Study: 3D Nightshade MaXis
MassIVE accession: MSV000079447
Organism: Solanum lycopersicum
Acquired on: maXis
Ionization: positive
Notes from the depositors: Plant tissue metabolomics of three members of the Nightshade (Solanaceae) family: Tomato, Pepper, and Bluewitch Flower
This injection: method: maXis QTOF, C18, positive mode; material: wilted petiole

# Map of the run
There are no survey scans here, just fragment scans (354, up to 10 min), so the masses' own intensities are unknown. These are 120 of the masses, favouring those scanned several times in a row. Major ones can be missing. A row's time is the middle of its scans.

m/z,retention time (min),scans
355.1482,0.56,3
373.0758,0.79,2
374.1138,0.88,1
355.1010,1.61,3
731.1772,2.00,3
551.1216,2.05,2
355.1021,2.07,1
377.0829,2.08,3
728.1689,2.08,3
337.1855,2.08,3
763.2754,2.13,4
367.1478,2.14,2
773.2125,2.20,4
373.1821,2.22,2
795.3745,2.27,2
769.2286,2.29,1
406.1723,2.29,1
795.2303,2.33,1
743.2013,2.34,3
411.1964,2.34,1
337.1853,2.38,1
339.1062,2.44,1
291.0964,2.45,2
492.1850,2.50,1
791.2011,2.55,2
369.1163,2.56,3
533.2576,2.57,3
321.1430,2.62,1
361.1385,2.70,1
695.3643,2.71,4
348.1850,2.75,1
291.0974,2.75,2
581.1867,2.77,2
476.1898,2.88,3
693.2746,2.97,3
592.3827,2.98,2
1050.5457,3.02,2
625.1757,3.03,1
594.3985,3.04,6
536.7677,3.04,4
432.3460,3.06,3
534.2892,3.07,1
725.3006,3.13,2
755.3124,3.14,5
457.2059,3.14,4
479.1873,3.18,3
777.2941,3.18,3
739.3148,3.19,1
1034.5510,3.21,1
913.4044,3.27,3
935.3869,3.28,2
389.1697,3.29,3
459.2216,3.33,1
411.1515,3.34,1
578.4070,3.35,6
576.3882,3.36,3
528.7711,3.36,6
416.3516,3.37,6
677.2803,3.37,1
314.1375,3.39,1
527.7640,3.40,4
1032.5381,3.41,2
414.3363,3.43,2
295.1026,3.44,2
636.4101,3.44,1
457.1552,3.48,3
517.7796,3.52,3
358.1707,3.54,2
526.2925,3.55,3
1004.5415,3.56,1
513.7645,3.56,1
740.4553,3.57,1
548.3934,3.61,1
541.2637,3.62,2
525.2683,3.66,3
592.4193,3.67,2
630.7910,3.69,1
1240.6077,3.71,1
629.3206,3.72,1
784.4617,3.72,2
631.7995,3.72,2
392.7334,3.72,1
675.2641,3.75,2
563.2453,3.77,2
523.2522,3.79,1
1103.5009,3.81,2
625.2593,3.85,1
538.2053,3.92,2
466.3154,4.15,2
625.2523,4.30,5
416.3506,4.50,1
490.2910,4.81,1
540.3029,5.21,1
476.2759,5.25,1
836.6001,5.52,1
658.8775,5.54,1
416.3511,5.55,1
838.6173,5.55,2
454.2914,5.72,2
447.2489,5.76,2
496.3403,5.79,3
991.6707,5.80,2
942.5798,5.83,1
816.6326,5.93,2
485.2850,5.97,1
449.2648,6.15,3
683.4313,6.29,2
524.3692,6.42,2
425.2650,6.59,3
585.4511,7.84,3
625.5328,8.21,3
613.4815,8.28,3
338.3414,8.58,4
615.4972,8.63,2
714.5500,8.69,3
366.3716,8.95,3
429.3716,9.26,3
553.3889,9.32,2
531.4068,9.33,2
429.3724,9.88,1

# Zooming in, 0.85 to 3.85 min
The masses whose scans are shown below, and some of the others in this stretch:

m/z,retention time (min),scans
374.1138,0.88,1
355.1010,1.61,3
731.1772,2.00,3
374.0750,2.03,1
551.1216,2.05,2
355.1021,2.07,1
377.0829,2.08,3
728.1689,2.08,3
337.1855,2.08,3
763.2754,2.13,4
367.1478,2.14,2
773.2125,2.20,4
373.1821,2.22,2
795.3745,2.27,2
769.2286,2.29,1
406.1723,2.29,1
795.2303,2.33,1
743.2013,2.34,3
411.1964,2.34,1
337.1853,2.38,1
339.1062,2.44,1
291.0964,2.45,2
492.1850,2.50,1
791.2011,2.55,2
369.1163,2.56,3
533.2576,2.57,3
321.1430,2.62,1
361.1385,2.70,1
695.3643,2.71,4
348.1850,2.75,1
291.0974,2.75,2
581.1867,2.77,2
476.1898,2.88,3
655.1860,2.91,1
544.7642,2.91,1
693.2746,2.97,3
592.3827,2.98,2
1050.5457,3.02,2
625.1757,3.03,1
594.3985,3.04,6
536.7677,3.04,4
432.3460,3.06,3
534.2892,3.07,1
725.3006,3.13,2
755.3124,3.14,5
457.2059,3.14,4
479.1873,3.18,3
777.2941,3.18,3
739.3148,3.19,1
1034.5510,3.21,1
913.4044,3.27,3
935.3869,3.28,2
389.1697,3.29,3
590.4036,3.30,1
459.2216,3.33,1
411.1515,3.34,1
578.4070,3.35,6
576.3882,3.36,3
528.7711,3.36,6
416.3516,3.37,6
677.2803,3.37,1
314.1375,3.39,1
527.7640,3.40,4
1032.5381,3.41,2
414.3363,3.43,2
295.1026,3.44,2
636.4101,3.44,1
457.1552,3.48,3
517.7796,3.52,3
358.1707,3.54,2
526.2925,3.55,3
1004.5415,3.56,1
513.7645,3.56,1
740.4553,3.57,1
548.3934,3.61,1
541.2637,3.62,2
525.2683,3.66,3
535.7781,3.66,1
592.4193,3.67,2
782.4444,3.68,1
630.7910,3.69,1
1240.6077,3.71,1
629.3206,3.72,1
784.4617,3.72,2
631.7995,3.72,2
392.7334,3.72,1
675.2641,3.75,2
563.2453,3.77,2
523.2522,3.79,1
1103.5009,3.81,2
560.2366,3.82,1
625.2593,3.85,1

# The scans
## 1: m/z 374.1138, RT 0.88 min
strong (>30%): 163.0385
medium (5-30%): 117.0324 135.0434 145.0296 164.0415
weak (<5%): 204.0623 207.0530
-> Candidate ion formulas, none certain: C16H19F3N3O2S+, score 0.27.

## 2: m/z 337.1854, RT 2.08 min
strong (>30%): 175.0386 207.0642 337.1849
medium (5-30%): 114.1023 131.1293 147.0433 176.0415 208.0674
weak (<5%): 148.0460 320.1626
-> Tentatively Sinapoylagmatine, COc1cc(C=CC(=O)NCCCCN=C(N)N)cc(OC)c1O (C16H24N4O4, [M+H]+). Confidence 0.65. Class: Cinnamic acids and derivatives.
Peaks: 337.1849: C16H25N4O4+ precursor; 320.1626: C16H22N3O4+ (loss of NH3); 207.0642: C9H9N3O3+•; 147.0433: C7H5N3O+•; 131.1293: C5H15N4+; 114.1023: C5H12N3+
Chance of each structure for C16H24N4O4 [M+H]+: 65% Sinapoylagmatine, COc1cc(C=CC(=O)NCCCCN=C(N)N)cc(OC)c1O; 35% other

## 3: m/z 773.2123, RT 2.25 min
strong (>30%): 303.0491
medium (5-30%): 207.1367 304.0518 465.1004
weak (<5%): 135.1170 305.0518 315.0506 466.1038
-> The ion is C33H41O21+. This scan alone may not settle the call.

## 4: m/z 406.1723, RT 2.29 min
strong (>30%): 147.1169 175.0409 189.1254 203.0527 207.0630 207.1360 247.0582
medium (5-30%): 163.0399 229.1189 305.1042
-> By mass alone: 147.1169 C11H15+.

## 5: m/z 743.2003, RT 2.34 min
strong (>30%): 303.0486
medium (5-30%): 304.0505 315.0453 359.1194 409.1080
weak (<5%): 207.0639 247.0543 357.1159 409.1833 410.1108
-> Ion formula probably C32H39O20+. This scan alone may not settle the call.

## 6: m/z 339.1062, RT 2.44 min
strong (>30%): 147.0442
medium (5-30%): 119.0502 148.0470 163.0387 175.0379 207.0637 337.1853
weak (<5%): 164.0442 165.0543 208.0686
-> Tentatively 4-P-Coumaroylquinic acid, O=C(C=Cc1ccc(O)cc1)OC1C(O)CC(O)(C(=O)O)CC1O or a related isomer (C16H18O8, [M+H]+). Confidence 0.55.
Peaks: 163.0387: C9H7O3+; 147.0442: C9H7O2+; 119.0502: C8H7O+

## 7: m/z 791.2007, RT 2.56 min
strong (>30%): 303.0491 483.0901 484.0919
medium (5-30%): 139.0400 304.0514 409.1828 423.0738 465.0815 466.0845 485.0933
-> Ion formula probably C36H39O20+.

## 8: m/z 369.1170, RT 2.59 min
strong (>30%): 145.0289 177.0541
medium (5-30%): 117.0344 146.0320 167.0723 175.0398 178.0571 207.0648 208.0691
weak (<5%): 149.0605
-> The ion is C17H21O9+. This scan alone may not settle the call.

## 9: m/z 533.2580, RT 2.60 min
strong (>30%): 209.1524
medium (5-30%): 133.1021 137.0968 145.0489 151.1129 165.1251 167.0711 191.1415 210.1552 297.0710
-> Ion formula probably C25H41O12+. This scan alone may not settle the call.

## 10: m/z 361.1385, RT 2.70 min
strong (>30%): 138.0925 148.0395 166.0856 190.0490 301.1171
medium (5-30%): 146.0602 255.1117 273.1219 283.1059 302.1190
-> Likely formula C18H20N2O6 ([M+H]+, ion C18H21N2O6+).

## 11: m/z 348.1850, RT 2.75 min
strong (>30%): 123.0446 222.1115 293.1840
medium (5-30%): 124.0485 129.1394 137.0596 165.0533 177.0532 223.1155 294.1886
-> By mass alone: 129.1394 C7H17N2+, 123.0446 C7H7O2+.

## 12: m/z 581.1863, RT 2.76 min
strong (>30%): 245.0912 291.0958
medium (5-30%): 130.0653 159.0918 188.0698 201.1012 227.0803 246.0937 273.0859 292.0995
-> Tentatively Malonyltryptophan, O=C(O)CC(=O)NC(Cc1c[nH]c2ccccc12)C(=O)O (C14H14N2O5, [2M+H]+). Confidence 0.56. Class: Carboxylic acids and derivatives. Another ion of the same compound would help confirm this.
Peaks: 273.0859: C11H15NO7+•; 245.0912: C10H15NO6+•; 227.0803: C10H13NO5+•; 188.0698: C9H8N4O+•; 159.0918: C10H11N2+; 130.0653: C9H8N+

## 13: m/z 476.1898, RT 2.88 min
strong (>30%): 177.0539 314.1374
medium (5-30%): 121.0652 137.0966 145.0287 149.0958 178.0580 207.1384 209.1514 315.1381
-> The ion is C24H30NO9+.

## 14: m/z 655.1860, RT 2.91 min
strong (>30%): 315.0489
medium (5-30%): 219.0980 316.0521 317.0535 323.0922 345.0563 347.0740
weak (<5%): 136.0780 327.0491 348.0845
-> The ion is C29H35O17+. This scan alone may not settle the call.

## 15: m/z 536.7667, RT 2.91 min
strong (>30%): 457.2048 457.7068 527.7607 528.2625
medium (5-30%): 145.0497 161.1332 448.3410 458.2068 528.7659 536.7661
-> By mass alone: 161.1332 C12H17+.

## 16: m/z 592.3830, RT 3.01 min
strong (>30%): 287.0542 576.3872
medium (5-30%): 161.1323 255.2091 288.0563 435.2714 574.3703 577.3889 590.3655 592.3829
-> Ion formula probably C33H54NO8+. This scan alone may not settle the call.

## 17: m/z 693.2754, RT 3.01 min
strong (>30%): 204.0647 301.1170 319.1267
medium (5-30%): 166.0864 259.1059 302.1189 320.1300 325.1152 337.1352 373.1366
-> Likely formula C35H40N4O11 ([M+H]+, ion C35H41N4O11+). Confidence 0.71.
Peaks: 319.1267: C11H19N4O7+; 166.0864: C9H12NO2+
Chance of each structure for C35H40N4O11 [M+H]+: 11% COC(=O)C1C(=O)c2c([nH]c(Cc3[nH]c(C=O)c(C)c3CCO)c2C)C1c1[nH]c(C=C2NC(=O)C(C(O)CO)=C2CO)c(C)c1CCC(=O)O (in silico); 89% other

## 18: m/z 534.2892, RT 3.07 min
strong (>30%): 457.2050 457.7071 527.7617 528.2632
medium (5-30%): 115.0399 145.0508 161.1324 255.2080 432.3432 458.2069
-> By mass alone: 161.1324 C12H17+, 115.0399 C5H7O3+.

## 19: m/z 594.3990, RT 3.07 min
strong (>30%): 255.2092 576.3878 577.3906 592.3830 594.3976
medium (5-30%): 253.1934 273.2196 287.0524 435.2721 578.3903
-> Unknown.

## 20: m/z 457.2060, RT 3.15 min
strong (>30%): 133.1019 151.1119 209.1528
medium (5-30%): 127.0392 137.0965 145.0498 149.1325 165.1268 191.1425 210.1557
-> The ion is C22H33O10+. This scan alone may not settle the call.

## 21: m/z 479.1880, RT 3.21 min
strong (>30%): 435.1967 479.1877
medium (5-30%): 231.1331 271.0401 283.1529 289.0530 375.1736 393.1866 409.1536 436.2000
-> The ion is C22H32NaO10+. This scan alone may not settle the call.

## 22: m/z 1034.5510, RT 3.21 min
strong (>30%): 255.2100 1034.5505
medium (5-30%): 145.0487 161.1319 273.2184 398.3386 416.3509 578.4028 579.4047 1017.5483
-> The ion is C50H84NO21+. Confidence 1.00. Class: Steroids and steroid derivatives.
Peaks: 1017.5483: C50H83NO20+•; 579.4047: C37H55O5+

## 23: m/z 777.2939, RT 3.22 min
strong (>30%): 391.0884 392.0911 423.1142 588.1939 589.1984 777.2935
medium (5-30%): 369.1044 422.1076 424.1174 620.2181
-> Ion formula probably C36H50NaO17+. Another ion of the same compound would help confirm this. Confidence 0.51.
Peaks: 777.2935: C36H50NaO17+ precursor; 369.1044: C13H21O12+

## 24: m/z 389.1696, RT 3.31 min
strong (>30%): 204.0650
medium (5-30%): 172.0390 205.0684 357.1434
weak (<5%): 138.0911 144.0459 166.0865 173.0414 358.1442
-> Likely formula C20H24N2O6 ([M+H]+, ion C20H25N2O6+). Confidence 0.73.
Peaks: 204.0650: C11H10NO3+; 172.0390: C10H6NO2+; 166.0865: C9H12NO2+; 138.0911: C8H12NO+

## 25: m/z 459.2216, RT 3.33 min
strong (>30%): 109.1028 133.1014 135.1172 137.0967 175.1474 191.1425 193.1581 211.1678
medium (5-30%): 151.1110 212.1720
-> The ion is C22H35O10+. This scan alone may not settle the call.

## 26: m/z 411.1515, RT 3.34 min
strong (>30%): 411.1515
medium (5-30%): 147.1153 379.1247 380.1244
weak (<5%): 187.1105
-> Comes out with scan 24, and together they fit one molecule, C20H24N2O6, as [M+H]+ there and [M+Na]+ here. So this ion is probably C20H24N2NaO6+.

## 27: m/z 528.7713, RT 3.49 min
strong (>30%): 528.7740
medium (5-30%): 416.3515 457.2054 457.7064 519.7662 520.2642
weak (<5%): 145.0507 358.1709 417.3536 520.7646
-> Unassigned.

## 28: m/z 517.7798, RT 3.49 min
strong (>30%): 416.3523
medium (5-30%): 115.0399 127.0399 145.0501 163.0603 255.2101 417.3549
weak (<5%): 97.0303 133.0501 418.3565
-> By mass alone: 127.0399 C6H7O3+, 115.0399 C5H7O3+.

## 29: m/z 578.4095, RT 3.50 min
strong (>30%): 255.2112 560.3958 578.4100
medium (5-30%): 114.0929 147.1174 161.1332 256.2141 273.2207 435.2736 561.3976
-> By mass alone: 161.1332 C12H17+, 147.1174 C11H15+.

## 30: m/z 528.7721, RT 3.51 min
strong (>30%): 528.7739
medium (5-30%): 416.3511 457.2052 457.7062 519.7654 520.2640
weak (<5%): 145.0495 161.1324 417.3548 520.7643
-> By mass alone: 161.1324 C12H17+.

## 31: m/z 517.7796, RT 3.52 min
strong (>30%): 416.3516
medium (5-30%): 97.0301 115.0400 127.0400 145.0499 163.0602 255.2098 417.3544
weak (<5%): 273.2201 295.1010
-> By mass alone: 127.0400 C6H7O3+, 115.0400 C5H7O3+.

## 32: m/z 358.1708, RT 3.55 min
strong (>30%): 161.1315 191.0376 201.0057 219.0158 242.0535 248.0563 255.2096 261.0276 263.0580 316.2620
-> No confident match or formula.

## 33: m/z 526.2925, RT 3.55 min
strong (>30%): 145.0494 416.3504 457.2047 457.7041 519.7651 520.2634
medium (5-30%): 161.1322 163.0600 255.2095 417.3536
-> By mass alone: 161.1322 C12H17+.

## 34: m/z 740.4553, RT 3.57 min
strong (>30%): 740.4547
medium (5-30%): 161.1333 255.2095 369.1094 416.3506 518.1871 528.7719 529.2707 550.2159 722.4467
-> Precursor loses H2O to 722.4467, C12H20O10 to 416.3506. By mass alone: 161.1333 C12H17+.

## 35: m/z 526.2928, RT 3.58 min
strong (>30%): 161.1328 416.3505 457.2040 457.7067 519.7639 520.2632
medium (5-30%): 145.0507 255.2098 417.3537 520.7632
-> By mass alone: 161.1328 C12H17+.

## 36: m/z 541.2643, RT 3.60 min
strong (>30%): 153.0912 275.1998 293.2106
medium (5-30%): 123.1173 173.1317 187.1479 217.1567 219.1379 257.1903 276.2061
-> Ion formula probably C27H41O11+. Another ion of the same compound would help confirm this.

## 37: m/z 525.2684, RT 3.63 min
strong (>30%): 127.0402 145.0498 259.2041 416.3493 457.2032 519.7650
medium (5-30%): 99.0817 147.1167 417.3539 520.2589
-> By mass alone: 147.1167 C11H15+, 127.0402 C6H7O3+, 99.0817 C6H11O+.

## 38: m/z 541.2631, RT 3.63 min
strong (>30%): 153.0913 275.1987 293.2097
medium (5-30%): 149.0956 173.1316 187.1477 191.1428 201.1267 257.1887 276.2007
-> Ion formula probably C27H41O11+. Another ion of the same compound would help confirm this.

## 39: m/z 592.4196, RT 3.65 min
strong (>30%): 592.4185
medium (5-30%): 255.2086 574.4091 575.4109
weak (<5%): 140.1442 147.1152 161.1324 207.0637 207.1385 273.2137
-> By mass alone: 161.1324 C12H17+, 140.1442 C9H18N+.

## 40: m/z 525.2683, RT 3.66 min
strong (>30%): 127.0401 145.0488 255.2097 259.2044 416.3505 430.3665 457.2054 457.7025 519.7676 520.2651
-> By mass alone: 127.0401 C6H7O3+.

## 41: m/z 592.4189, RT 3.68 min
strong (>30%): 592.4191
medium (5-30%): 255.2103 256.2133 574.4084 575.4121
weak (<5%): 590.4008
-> Ion formula probably C34H58NO7+. This scan alone may not settle the call.

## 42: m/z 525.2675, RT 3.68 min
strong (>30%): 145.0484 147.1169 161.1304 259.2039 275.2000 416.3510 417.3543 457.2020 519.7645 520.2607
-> By mass alone: 147.1169 C11H15+.

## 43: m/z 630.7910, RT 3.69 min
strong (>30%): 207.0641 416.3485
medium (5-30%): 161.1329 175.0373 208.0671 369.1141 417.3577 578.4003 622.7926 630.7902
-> By mass alone: 161.1329 C12H17+.

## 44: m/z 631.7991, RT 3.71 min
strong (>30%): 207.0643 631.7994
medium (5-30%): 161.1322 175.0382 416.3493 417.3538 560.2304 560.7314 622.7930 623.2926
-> By mass alone: 161.1322 C12H17+.

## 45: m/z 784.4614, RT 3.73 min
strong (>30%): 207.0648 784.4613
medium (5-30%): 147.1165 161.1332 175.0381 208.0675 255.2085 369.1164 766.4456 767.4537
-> By mass alone: 161.1332 C12H17+, 147.1165 C11H15+.

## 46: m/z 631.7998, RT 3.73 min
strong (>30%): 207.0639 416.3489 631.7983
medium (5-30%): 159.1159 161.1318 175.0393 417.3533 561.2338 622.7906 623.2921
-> Unassigned.

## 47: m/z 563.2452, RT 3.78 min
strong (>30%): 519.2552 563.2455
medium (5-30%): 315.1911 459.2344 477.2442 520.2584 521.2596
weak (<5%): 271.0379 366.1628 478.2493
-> Ion formula probably C27H40NaO11+. This scan alone may not settle the call. Confidence 0.76.
Peaks: 563.2455: C27H40NaO11+ precursor; 519.2552: C26H40NaO9+ (loss of CO2); 459.2344: C24H36NaO7+

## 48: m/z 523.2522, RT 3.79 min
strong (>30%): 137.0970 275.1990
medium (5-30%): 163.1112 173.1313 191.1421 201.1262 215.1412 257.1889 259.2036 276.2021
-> Ion formula probably C27H39O10+. Another ion of the same compound would help confirm this.

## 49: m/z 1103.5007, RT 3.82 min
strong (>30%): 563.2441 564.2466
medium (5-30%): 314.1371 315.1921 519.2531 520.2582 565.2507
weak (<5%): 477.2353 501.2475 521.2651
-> Ion formula probably C54H80NaO22+. Much of the strong signal is not assigned to this ion.

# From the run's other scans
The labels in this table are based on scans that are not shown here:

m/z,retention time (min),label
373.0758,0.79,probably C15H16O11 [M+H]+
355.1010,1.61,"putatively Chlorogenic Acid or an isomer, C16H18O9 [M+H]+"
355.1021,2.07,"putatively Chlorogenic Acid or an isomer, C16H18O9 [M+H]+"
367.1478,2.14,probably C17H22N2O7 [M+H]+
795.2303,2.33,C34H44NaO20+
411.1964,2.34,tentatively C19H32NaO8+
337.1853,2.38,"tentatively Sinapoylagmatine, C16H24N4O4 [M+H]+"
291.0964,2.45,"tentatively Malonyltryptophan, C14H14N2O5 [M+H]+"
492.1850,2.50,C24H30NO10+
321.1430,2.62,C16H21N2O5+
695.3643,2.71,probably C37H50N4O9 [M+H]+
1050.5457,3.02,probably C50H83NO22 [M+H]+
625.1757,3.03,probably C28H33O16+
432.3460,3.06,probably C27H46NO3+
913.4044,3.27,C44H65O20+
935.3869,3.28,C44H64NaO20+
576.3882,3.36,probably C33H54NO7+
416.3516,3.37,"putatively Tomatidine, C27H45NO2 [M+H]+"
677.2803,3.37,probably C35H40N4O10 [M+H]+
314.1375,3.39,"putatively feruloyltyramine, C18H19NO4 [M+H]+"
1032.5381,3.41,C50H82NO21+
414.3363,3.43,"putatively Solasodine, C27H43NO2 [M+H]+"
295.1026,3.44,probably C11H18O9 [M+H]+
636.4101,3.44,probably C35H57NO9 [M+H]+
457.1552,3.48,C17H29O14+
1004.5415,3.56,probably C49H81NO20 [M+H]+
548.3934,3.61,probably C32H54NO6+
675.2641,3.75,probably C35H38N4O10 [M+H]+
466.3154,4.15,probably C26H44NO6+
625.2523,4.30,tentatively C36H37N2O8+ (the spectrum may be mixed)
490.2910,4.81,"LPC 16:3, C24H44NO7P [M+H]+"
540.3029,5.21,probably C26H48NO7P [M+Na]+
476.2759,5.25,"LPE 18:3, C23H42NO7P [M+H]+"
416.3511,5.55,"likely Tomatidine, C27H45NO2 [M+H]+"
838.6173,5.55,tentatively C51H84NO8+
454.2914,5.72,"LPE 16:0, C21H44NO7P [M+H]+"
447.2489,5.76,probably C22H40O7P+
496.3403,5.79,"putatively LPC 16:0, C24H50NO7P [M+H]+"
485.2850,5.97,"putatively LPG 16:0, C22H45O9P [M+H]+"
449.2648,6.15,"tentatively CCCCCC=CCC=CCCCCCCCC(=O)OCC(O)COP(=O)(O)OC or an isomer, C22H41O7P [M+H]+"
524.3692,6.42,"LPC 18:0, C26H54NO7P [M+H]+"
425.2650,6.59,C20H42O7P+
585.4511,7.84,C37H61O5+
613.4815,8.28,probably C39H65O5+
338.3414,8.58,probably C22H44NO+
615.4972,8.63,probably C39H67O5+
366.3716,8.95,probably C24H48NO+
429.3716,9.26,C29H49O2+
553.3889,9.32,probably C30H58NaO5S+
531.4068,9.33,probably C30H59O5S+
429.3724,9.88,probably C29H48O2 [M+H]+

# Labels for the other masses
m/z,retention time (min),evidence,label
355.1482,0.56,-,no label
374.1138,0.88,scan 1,no label
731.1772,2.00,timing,probably [2M+Na]+ of the molecule that gives 355.1021 (putatively Chlorogenic Acid or an isomer)
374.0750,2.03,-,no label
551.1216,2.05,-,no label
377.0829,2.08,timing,probably [M+Na]+ of the molecule that gives 355.1021 (putatively Chlorogenic Acid or an isomer)
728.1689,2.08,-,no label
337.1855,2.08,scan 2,"tentatively Sinapoylagmatine, C16H24N4O4 [M+H]+"
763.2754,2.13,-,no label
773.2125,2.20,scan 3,probably C33H41O21+
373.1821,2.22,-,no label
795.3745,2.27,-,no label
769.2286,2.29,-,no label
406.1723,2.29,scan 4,no label
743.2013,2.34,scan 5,tentatively C32H39O20+
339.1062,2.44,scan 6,"tentatively 4-P-Coumaroylquinic acid or an isomer, C16H18O8 [M+H]+"
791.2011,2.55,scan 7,tentatively C36H39O20+
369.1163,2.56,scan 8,probably C17H21O9+
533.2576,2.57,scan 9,tentatively C25H41O12+
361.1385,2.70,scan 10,probably C18H20N2O6 [M+H]+
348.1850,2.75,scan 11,no label
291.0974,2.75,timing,probably [M+H]+ of the molecule that gives 581.1867 (tentatively Malonyltryptophan)
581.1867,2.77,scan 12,"tentatively Malonyltryptophan, C14H14N2O5 [2M+H]+"
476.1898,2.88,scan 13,probably C24H30NO9+
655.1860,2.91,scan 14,probably C29H35O17+
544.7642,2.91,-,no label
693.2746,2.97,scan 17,probably C35H40N4O11 [M+H]+
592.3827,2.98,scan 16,tentatively C33H54NO8+
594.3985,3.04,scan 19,no label
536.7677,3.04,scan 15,no label
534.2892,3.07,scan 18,no label
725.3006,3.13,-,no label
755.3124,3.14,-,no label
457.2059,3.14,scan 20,probably C22H33O10+
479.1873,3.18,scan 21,probably C22H32NaO10+
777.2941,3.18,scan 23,tentatively C36H50NaO17+
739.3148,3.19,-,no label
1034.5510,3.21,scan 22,C50H84NO21+
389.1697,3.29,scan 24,probably C20H24N2O6 [M+H]+
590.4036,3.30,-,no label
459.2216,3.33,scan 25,probably C22H35O10+
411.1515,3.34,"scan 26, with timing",probably [M+Na]+ of the molecule that gives 389.1697 (C20H24N2O6)
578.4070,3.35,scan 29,no label
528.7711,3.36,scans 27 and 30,no label
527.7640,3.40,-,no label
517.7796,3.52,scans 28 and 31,no label
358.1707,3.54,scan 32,no label
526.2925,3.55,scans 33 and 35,no label
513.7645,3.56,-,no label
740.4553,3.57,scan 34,no label
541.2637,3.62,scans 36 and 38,tentatively C27H41O11+
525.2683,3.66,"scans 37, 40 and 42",no label
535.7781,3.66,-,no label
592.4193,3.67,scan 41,tentatively C34H58NO7+
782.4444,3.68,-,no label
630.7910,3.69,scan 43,no label
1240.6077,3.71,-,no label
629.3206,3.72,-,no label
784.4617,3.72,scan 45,no label
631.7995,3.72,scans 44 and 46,no label
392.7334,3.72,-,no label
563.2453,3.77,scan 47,tentatively C27H40NaO11+
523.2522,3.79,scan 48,tentatively C27H39O10+
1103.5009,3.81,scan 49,tentatively C54H80NaO22+ (the spectrum may be mixed)
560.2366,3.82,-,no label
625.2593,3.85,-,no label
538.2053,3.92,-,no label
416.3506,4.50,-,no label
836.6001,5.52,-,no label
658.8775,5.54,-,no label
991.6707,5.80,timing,probably [2M+H]+ of the molecule that gives 496.3403 (putatively LPC 16:0)
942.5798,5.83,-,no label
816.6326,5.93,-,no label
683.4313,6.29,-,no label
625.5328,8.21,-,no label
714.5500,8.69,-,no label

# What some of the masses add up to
- At 2.07 min, 3 masses probably come from one molecule, putatively Chlorogenic Acid or an isomer (C16H18O9): 355.1021 [M+H]+, 377.0829 [M+Na]+ and 731.1772 [2M+Na]+.
- At 2.77 min, 2 masses probably come from one molecule, tentatively Malonyltryptophan (C14H14N2O5): 581.1867 [2M+H]+ and 291.0974 [M+H]+.
- At 3.29 min, 2 masses probably come from one molecule, C20H24N2O6: 389.1697 [M+H]+ and 411.1515 [M+Na]+.
- At 5.79 min, 2 masses probably come from one molecule, putatively LPC 16:0 (C24H50NO7P): 496.3403 [M+H]+ and 991.6707 [2M+H]+.